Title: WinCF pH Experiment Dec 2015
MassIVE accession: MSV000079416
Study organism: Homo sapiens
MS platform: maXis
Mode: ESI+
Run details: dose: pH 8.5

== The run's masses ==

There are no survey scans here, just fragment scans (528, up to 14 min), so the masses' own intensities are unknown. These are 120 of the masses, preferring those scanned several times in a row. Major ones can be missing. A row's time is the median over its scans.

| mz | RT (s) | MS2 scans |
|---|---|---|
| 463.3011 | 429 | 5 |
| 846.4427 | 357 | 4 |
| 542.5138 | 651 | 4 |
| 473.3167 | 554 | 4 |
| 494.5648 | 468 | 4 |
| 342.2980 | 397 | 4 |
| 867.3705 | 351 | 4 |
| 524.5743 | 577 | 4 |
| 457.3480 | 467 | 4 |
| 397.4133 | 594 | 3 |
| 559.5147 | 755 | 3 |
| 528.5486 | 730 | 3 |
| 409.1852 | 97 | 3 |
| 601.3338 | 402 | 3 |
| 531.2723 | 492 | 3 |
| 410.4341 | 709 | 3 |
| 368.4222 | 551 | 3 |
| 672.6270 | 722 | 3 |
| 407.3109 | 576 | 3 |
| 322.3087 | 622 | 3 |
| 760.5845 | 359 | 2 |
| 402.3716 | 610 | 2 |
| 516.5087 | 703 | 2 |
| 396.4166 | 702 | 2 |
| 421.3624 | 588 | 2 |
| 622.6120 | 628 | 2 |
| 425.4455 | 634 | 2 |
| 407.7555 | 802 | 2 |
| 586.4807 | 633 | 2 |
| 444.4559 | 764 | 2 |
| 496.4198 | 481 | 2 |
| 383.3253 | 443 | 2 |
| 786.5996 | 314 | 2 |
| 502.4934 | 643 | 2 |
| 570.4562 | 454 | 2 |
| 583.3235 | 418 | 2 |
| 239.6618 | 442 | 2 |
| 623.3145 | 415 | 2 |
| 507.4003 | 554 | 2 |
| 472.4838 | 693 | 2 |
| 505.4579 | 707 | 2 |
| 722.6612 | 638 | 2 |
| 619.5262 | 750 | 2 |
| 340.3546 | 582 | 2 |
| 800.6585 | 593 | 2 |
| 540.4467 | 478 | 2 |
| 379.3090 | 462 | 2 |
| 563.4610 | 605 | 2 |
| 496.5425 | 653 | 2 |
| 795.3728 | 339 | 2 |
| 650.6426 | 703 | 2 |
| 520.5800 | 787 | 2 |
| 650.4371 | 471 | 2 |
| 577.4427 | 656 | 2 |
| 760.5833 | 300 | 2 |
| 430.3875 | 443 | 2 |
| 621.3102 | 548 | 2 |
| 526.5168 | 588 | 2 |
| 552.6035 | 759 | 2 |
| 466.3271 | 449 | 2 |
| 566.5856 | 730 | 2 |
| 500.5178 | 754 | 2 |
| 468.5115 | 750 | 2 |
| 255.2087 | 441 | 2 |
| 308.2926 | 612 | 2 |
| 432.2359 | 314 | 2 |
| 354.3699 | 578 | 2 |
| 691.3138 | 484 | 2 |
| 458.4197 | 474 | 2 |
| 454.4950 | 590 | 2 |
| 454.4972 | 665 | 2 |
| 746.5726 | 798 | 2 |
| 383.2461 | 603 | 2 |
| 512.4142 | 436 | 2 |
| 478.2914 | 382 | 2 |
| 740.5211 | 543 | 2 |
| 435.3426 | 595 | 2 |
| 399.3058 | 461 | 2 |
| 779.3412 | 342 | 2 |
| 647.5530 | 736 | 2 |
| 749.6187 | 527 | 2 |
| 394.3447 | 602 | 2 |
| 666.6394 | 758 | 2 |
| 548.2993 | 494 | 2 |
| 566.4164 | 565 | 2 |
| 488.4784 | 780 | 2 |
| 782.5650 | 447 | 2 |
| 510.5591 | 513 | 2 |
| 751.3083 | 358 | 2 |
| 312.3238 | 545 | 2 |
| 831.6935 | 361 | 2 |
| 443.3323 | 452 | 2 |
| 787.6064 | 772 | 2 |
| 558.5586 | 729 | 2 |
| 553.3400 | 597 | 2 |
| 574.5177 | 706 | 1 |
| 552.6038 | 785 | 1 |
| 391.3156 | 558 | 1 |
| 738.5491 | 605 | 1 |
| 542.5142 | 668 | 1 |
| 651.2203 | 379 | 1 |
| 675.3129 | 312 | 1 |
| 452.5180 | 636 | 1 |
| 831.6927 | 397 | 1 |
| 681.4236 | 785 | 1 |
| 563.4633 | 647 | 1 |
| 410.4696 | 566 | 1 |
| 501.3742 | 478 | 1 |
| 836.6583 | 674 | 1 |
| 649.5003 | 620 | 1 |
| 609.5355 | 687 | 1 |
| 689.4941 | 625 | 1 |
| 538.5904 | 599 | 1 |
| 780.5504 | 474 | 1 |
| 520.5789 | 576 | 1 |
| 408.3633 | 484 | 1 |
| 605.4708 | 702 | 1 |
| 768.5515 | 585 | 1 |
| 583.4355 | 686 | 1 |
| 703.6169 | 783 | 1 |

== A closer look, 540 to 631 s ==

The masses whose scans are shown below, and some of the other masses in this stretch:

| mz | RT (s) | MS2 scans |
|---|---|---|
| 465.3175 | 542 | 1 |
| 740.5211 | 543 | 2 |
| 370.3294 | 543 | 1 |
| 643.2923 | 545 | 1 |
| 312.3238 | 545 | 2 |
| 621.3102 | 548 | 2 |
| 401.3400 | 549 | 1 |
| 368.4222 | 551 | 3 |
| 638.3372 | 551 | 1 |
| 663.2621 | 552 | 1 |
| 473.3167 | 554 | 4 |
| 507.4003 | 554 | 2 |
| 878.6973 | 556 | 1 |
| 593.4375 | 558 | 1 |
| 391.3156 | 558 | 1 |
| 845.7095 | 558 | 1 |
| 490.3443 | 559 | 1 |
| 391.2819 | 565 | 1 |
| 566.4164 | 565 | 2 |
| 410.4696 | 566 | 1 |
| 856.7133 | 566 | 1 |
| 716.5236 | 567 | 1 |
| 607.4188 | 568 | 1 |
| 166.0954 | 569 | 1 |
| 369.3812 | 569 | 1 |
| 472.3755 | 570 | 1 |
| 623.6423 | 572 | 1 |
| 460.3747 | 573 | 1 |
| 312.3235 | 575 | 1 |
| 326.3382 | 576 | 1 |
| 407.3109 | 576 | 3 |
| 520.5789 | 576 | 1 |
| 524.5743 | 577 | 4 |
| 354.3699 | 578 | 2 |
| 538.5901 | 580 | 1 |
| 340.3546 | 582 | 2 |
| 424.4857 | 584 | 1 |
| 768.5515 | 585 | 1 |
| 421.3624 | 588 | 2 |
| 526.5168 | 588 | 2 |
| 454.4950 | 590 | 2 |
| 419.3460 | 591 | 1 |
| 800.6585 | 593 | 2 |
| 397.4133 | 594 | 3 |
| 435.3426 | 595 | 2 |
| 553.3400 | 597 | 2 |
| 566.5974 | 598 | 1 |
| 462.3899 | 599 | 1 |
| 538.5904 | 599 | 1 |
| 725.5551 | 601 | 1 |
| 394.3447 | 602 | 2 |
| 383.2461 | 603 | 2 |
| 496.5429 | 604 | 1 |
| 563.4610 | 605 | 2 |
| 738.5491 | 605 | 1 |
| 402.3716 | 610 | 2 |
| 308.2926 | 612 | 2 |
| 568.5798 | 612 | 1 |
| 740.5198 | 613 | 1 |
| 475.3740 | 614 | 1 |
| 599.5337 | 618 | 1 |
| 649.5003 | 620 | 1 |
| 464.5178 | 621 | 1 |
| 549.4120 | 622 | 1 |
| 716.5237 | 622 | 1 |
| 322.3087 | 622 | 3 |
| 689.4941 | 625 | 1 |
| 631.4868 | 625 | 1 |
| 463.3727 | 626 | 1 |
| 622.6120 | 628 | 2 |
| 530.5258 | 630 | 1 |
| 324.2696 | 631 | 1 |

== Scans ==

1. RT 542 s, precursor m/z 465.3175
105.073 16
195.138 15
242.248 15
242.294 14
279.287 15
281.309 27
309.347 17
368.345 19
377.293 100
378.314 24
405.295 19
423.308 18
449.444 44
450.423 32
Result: Mass differences fit C2H2O to 423.308.

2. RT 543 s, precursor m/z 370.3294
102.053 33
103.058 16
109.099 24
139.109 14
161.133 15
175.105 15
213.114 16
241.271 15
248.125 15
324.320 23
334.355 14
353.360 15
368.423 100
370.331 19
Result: Best ion formula, uncertain: C22H44NO3+. Much of the strong signal is not assigned to this ion.

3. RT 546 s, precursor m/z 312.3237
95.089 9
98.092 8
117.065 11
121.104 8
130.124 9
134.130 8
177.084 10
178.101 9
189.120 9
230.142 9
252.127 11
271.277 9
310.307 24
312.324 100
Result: Best ion formula, uncertain: C20H42NO+.

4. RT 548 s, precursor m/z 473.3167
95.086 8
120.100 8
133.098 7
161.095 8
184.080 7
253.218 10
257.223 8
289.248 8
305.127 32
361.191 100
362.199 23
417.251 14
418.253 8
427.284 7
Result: Best ion formula, uncertain: C29H46O3P+. A better scan would help confirm this. (p = 0.67).
Peak assignments:
417.251 = C25H38O3P+ loss of C4H8
362.199 = C21H31O3P+•
361.191 = C21H30O3P+
305.127 = C17H22O3P+
95.086 = C7H11+
Chance of each structure for C29H45O3P [M+H]+:
CC(C)(C)c1ccc(OP(C)(=O)Oc2ccc(C(C)(C)C)cc2C(C)(C)C)c(C(C)(C)C)c1: 16%
bis(2,4-ditert-butylphenyl) methyl phosphite, COP(Oc1ccc(C(C)(C)C)cc1C(C)(C)C)Oc1ccc(C(C)(C)C)cc1C(C)(C)C: 9%
Cc1cc(C(C)(C)C)c(OP(O)Oc2ccc(C(C)(C)C)cc2C(C)(C)C)c(C(C)(C)C)c1: 7%
none of these: 68%

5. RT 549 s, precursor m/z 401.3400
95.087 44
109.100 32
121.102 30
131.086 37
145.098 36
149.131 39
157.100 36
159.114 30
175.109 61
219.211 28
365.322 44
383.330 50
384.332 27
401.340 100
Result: Mass differences fit H2O to 383.330, 2 H2O to 365.322. By mass alone: 131.086 C10H11+, 121.102 C9H13+, 109.100 C8H13+.

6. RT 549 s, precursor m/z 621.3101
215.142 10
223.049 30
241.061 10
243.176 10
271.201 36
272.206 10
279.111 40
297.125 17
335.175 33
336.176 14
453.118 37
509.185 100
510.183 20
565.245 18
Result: Best ion formula, uncertain: C33H51O7P2+. A better scan would help confirm this. (p = 0.70).
Peak assignments:
565.245 = C29H43O7P2+ loss of C4H8
509.185 = C25H35O7P2+
453.118 = C21H27O7P2+
279.111 = C8H25O6P2+
241.061 = C11H14O4P+
215.142 = C15H19O+
Chance of each structure for C33H50O7P2 [M+H]+:
CC(C)(C)c1ccc(OP2OCC3(CO2)COP(=O)(Oc2ccc(C(C)(C)C)cc2C(C)(C)C)OC3)c(C(C)(C)C)c1: 18%
none of these: 82%

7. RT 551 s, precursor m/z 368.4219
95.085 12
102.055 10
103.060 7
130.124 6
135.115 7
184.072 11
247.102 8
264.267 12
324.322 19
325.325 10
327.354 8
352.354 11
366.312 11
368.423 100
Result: By mass alone: 102.055 C4H8NO2+, 95.085 C7H11+.

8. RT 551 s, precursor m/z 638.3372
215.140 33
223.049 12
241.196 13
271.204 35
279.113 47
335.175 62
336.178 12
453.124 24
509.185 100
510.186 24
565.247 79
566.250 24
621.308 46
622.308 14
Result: Best ion formula, uncertain: C33H54NO7P2+. (p = 0.58).
Peak assignments:
622.308 = C32H50NO7P2+ loss of CH4
621.308 = C33H51O7P2+ loss of NH3
565.247 = C29H43O7P2+ loss of C4H11N
509.185 = C25H35O7P2+
453.124 = C21H27O7P2+
279.113 = C15H20O3P+
271.204 = C19H27O+
241.196 = C18H25+
223.049 = C4H17O6P2+
Chance of each structure for C33H50O7P2 [M+NH4]+:
CC(C)(C)c1ccc(OP2OCC3(CO2)COP(=O)(Oc2ccc(C(C)(C)C)cc2C(C)(C)C)OC3)c(C(C)(C)C)c1: 12%
none of these: 88%

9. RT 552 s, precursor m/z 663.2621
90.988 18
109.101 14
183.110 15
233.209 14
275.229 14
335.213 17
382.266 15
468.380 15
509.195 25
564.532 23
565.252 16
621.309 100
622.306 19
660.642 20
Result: By mass alone: 109.101 C8H13+.

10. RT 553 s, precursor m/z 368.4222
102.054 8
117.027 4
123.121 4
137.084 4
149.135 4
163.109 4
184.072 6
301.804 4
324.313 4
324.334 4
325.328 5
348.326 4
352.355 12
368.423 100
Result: By mass alone: 102.054 C4H8NO2+.

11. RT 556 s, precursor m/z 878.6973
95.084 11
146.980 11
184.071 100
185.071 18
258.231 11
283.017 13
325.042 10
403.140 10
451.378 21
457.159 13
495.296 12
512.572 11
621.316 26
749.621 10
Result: Best ion formula, uncertain: C52H97NO7P+. A better scan would help confirm this.

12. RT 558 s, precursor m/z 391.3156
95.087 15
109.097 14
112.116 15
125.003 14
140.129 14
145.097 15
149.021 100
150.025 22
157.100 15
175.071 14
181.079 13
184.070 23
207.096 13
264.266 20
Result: By mass alone: 157.100 C12H13+.

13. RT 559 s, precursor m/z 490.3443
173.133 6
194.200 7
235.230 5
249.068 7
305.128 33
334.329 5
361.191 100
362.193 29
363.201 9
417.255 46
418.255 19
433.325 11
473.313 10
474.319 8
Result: By mass alone: 173.133 C13H17+.

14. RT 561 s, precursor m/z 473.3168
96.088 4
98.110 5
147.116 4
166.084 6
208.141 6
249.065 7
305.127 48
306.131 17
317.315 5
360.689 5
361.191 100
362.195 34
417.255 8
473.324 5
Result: Likely formula C29H45O3P ([M+H]+, ion C29H46O3P+). (p = 0.87). Class: Benzene and substituted derivatives. A better scan would help confirm this.
Peak assignments:
417.255 = C25H38O3P+ loss of C4H8
361.191 = C21H30O3P+
305.127 = C17H22O3P+
249.065 = C13H14O3P+
147.116 = C11H15+
Chance of each structure for C29H45O3P [M+H]+:
CC(C)(C)c1ccc(OP(C)(=O)Oc2ccc(C(C)(C)C)cc2C(C)(C)C)c(C(C)(C)C)c1: 22%
bis(2,4-ditert-butylphenyl) methyl phosphite, COP(Oc1ccc(C(C)(C)C)cc1C(C)(C)C)Oc1ccc(C(C)(C)C)cc1C(C)(C)C: 12%
Cc1cc(C(C)(C)C)c(OP(O)Oc2ccc(C(C)(C)C)cc2C(C)(C)C)c(C(C)(C)C)c1: 10%
none of these: 56%

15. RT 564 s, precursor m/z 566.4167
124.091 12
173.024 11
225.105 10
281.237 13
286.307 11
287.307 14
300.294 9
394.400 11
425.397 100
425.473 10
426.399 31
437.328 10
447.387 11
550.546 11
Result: Best ion formula, uncertain: C29H61NO7P+. (p = 0.63). Class: Glycerophospholipids.
Peak assignments:
425.397 = C27H53O3+
173.024 = C6H8NO3P+•

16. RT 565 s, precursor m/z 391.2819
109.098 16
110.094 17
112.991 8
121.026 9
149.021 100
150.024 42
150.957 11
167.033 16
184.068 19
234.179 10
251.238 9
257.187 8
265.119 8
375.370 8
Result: Likely formula C24H38O4 ([M+H]+, ion C24H39O4+). Much of the strong signal is not assigned to this ion.

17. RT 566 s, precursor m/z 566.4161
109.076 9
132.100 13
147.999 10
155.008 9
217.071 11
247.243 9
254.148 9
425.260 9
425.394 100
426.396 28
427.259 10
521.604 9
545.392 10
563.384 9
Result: [M+H]+ of LPE 24:0, C29H60NO7P (rule-based lipid annotation).
Peak assignments:
425.394 = C27H53O3+
247.243 = C18H31+

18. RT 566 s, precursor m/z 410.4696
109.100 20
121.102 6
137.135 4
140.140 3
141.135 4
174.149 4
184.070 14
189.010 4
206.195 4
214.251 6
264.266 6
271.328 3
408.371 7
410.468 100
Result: By mass alone: 174.149 C9H20NO2+, 121.102 C9H13+.

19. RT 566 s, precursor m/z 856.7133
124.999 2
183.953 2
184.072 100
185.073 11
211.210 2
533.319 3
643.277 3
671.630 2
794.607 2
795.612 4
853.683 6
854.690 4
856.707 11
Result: [M+H]+ of PC O-42:2, C50H98NO7P (rule-based lipid annotation).

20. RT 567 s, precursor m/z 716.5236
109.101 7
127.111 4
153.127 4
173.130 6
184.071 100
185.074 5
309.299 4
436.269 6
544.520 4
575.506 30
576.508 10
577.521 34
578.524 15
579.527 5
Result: Best ion formula, uncertain: C39H75NO8P+. (p = 0.87). Class: Glycerophospholipids. A better scan would help confirm this.
Peak assignments:
577.521 = C37H69O4+
153.127 = C10H17O+
127.111 = C8H15O+
109.101 = C8H13+

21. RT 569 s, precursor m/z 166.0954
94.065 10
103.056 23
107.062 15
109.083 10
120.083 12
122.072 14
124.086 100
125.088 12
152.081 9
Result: Likely formula C8H11N3O ([M+H]+, ion C8H12N3O+). (p = 0.92).
Peak assignments:
152.081 = C7H10N3O+ loss of CH2
124.086 = C6H10N3+ loss of C2H2O
94.065 = C6H8N+ loss of C2H4N2O
Chance of each structure for C8H11N3O [M+H]+:
N-(4,6-dimethylpyrimidin-2-yl)acetamide, CC(=O)Nc1nc(C)cc(C)n1: 18%
none of these: 82%

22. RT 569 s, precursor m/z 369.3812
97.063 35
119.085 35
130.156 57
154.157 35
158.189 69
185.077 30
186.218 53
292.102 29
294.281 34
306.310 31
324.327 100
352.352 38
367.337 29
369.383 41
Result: By mass alone: 158.189 C10H24N+, 119.085 C9H11+.

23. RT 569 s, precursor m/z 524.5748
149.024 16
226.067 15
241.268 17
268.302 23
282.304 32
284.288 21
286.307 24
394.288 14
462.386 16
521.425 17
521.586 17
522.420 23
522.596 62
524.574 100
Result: No annotation.

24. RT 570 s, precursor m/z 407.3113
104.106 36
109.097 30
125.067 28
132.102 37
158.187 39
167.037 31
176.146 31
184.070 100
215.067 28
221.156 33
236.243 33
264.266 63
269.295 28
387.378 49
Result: By mass alone: 132.102 C6H14NO2+, 104.106 C5H14NO+. Often a marker: 104.106 (choline); isomers are possible.

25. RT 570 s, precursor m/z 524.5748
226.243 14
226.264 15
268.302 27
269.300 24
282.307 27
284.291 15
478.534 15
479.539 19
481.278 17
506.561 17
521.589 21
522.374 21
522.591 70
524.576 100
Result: Mass differences fit C2H6O to 478.534.

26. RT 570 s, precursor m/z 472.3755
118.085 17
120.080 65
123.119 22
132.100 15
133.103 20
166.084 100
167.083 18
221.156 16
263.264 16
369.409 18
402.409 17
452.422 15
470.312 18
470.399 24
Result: Best ion formula, uncertain: C30H50NO3+. Much of the strong signal is not assigned to this ion.

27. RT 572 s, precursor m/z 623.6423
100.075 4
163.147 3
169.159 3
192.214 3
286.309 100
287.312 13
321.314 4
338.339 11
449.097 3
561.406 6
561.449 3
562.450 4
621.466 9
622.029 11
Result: Formula candidates: C40H83N2O2+, score 0.26.

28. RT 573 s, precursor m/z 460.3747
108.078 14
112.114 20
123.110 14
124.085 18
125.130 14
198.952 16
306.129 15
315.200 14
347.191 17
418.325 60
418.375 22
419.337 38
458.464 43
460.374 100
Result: Best ion formula, uncertain: C29H50NO3+. A better scan would help confirm this. Much of the strong signal is not assigned to this ion.

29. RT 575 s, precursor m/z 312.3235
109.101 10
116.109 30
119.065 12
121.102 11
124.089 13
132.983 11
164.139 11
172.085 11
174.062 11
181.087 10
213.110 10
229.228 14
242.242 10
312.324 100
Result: By mass alone: 109.101 C8H13+.

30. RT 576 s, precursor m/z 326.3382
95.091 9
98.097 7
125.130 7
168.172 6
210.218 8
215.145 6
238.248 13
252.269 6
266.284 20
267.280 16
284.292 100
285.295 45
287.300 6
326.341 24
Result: Best ion formula, uncertain: C21H44NO+. A better scan would help confirm this. (p = 0.78).
Peak assignments:
326.341 = precursor
284.292 = C18H38NO+ loss of C3H6
266.284 = C18H36N+ loss of C3H8O
252.269 = C17H34N+ loss of C4H10O

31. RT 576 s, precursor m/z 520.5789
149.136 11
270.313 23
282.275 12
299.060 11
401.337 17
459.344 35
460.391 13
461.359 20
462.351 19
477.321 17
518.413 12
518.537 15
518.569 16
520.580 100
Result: Best ion formula, uncertain: C36H74N+. Another ion of the same compound would help confirm this.

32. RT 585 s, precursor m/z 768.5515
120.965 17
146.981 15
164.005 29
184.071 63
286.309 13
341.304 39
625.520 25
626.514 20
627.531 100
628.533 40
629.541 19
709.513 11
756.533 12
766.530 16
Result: The ion is C43H79NO8P+. (p = 0.98). Class: Glycerophospholipids.
Peak assignments:
709.513 = C41H74O7P+ loss of C2H5NO
627.531 = C41H71O4+
626.514 = C40H68NO4+
625.520 = C41H69O4+
341.304 = C21H41O3+
286.309 = C18H40NO+

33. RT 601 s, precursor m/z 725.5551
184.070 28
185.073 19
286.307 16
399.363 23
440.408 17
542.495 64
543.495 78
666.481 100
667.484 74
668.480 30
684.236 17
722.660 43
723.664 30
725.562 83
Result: A weak lead: SM 36:4;O2, C41H78N2O6P, [M]+.

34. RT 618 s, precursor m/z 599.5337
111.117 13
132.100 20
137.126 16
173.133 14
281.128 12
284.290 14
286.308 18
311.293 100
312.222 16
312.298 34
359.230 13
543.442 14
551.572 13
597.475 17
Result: By mass alone: 111.117 C8H15+.

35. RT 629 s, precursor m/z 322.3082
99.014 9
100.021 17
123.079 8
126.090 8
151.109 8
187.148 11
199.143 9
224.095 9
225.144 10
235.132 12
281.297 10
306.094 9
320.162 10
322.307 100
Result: Unknown.

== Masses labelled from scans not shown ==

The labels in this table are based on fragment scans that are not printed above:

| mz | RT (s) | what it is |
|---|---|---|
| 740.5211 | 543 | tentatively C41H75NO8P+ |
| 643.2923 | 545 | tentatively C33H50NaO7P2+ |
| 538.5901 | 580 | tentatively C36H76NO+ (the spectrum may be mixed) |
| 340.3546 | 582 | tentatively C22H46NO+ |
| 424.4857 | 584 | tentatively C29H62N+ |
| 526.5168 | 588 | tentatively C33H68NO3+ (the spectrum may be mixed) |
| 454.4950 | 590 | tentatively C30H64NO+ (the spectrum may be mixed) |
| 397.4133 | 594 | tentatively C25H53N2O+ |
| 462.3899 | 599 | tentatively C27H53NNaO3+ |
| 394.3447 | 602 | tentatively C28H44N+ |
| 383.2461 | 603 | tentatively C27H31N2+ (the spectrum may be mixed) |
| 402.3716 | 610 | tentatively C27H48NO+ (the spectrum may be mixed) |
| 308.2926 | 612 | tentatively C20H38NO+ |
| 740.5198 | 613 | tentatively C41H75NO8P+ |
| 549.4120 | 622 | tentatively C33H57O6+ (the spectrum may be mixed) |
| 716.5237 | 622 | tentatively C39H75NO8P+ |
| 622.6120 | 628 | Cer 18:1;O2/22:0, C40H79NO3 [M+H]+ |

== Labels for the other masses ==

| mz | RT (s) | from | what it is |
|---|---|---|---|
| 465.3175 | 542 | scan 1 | unassigned |
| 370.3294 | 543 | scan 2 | tentatively C22H44NO3+ (the spectrum may be mixed) |
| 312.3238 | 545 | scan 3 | tentatively C20H42NO+ |
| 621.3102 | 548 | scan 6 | tentatively C33H51O7P2+ |
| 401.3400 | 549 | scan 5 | unassigned |
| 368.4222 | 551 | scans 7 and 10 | unassigned |
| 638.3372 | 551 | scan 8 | tentatively C33H54NO7P2+ |
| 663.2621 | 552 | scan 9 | unassigned |
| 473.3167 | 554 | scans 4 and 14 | probably C29H45O3P [M+H]+ |
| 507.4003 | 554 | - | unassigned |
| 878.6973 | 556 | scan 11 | tentatively C52H97NO7P+ |
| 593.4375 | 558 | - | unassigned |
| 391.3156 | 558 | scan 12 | unassigned |
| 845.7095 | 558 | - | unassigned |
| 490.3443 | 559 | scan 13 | unassigned |
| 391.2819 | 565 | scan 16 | probably C24H38O4 [M+H]+ (the spectrum may be mixed) |
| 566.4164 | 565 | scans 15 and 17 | LPE 24:0, C29H60NO7P [M+H]+ |
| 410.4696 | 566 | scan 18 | unassigned |
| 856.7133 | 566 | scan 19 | PC O-42:2, C50H98NO7P [M+H]+ |
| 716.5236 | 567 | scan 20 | tentatively C39H75NO8P+ |
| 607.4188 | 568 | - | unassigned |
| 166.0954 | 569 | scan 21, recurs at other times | probably C8H11N3O [M+H]+ (perhaps background, or a peak's tail) |
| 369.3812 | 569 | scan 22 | unassigned |
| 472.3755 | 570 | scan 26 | tentatively C30H50NO3+ (the spectrum may be mixed) |
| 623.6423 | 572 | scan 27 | unassigned |
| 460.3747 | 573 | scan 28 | tentatively C29H50NO3+ (the spectrum may be mixed) |
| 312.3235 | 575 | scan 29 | unassigned |
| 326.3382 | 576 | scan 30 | tentatively C21H44NO+ |
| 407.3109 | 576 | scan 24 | unassigned |
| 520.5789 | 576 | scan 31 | tentatively C36H74N+ |
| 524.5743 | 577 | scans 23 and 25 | unassigned |
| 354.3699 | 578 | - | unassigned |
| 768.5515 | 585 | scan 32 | C43H79NO8P+ |
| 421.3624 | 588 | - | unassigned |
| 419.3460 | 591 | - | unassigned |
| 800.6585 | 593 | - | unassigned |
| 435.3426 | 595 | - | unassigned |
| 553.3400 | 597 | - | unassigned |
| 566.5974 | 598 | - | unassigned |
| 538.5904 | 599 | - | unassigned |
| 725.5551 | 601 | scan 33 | tentatively SM 36:4;O2, C41H78N2O6P [M]+ |
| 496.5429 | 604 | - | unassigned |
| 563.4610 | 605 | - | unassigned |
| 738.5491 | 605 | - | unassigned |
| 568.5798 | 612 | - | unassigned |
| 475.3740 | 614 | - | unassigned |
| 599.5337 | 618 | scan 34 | unassigned |
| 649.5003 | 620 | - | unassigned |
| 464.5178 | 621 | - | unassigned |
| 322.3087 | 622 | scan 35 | unassigned |
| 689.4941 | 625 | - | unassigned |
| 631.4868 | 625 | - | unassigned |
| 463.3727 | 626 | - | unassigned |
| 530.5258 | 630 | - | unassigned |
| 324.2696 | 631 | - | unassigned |